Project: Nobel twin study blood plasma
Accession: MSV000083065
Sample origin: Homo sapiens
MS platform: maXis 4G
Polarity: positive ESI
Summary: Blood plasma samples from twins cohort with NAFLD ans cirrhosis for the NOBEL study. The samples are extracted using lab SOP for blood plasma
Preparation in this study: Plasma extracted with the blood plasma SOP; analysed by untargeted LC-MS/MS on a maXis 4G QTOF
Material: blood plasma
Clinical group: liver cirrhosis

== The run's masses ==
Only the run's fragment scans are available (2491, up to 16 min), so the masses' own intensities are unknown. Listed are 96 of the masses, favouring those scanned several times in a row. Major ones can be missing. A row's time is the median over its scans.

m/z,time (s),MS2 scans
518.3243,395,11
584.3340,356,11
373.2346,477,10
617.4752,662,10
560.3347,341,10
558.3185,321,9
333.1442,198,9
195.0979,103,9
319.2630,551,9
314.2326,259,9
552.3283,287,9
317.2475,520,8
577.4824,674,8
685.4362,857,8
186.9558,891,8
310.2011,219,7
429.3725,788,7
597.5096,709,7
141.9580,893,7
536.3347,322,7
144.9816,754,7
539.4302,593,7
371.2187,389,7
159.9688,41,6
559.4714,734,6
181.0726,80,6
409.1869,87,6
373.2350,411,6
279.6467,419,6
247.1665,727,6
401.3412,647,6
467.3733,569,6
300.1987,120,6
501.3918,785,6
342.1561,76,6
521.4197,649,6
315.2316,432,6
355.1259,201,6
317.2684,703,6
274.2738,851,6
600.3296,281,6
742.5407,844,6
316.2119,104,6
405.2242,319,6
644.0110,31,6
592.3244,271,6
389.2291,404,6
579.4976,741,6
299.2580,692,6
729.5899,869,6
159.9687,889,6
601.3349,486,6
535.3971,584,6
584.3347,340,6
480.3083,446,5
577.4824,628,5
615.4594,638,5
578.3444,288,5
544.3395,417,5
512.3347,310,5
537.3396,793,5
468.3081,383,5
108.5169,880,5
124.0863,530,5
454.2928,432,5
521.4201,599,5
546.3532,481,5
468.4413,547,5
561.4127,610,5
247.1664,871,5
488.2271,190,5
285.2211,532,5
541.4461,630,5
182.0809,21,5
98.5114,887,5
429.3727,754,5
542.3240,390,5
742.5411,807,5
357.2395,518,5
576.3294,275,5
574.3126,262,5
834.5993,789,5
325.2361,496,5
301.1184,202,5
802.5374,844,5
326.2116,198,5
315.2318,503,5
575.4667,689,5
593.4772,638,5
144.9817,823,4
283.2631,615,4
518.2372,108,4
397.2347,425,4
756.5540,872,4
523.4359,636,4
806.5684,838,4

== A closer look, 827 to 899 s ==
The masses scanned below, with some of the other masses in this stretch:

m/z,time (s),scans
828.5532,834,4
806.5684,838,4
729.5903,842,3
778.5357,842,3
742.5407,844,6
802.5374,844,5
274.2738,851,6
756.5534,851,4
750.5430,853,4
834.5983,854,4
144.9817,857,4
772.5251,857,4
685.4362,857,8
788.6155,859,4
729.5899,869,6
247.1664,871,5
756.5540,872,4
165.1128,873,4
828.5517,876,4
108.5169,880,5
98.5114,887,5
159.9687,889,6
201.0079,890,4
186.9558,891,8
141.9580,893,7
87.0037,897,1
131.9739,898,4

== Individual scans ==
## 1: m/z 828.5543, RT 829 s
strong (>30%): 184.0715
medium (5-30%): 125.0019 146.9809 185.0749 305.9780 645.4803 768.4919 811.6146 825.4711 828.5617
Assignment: Ion C48H79NO8P+, likely [M+H]+ of C48H78NO8P; structure open. (p = 0.94)

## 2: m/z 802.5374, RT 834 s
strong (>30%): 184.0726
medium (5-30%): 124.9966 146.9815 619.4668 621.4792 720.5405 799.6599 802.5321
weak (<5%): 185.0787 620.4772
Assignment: [M+H]+ of PC 38:8, C46H76NO8P. (p = 0.91)

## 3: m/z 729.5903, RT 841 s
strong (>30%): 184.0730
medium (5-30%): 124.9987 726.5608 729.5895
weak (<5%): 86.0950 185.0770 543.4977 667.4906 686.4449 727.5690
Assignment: Level 3: SM 36:2;O2 | C41H81N2O6P | [M+H]+. Only the total of carbons and double bonds is known.

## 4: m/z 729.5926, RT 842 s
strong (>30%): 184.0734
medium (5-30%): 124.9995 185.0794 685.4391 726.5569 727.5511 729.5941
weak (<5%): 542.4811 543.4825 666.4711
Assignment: Fragments: 184.0734 C5H15NO4P+, 124.9995 C2H6O4P+. Fragments are those of a sphingomyelin. Mass fits SM 36:2;O2, C41H81N2O6P, as [M+H]+.

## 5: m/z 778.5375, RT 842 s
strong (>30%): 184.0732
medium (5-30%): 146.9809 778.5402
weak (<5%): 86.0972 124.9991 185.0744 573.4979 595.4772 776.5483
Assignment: Ion C44H77NO8P+, likely [M+H]+ of C44H76NO8P; structure open. (p = 0.93) Class: Glycerophospholipids.

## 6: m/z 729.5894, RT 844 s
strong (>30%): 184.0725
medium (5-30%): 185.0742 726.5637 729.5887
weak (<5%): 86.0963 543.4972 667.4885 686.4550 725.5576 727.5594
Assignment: Level 3: SM 36:2;O2 | C41H81N2O6P | [M+H]+.

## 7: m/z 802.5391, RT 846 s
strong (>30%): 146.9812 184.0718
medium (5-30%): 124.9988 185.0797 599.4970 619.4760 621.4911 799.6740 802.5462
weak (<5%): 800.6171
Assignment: Peaks explained: 185.0797 C9H13O4+, 184.0718 C5H15NO4P+, 124.9988 C2H6O4P+. Ion C46H77NO8P+, likely [M+H]+ of C46H76NO8P; structure open. (p = 0.90) Class: Glycerophospholipids.

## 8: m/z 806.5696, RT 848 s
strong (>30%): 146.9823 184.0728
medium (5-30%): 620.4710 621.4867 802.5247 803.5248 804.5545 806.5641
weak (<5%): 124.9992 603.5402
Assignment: Ion C46H81NO8P+, likely [M+H]+ of C46H80NO8P; structure open. (p = 0.90)

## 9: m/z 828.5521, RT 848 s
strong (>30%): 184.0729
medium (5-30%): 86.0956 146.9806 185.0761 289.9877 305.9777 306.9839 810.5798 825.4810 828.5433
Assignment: Comes out with scan 8, and the two masses fit one molecule, C46H80NO8P, as [M+H]+ there and [M+Na]+ here. The ion is then C46H80NNaO8P+.

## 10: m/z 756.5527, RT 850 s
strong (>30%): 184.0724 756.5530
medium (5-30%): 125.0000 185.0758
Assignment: Fragments are those of a phosphatidylcholine. Mass fits PC 34:3, C42H78NO8P, as [M+H]+. Only the total of carbons and double bonds is known.

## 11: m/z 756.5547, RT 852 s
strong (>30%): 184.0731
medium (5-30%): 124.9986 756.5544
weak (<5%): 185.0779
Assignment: Assigned product ions: 184.0731 C5H15NO4P+, 124.9986 C2H6O4P+. Level 3: PC 34:3 | C42H78NO8P | [M+H]+.

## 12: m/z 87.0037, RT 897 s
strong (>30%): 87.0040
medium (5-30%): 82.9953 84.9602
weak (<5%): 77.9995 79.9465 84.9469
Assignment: Reads as inorganic or metal-containing ion. (p = 0.65)

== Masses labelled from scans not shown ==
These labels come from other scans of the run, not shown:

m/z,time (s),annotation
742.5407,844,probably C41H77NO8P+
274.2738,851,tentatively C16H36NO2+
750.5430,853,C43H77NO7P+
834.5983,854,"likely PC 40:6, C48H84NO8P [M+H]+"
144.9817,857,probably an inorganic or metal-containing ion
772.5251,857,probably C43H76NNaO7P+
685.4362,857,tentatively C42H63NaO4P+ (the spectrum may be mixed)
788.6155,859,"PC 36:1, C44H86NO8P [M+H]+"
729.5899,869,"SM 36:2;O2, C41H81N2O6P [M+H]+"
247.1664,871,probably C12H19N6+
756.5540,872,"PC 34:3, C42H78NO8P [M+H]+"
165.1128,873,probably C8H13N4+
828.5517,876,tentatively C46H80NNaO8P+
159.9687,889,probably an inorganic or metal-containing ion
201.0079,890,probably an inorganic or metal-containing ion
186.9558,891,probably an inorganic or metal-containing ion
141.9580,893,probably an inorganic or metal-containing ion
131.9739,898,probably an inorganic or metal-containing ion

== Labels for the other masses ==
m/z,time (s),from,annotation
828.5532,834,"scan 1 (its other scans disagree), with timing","probably C48H78NO8P [M+H]+, though it may just be [M+Na]+ of the molecule that gives 806.5684 (C46H80NO8P)"
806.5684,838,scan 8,probably C46H80NO8P [M+H]+
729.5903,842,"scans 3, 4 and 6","SM 36:2;O2, C41H81N2O6P [M+H]+"
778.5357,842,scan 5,probably C44H76NO8P [M+H]+
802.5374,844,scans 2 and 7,"PC 38:8, C46H76NO8P [M+H]+"
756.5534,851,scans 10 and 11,"PC 34:3, C42H78NO8P [M+H]+"
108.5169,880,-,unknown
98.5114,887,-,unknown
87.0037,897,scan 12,probably an inorganic or metal-containing ion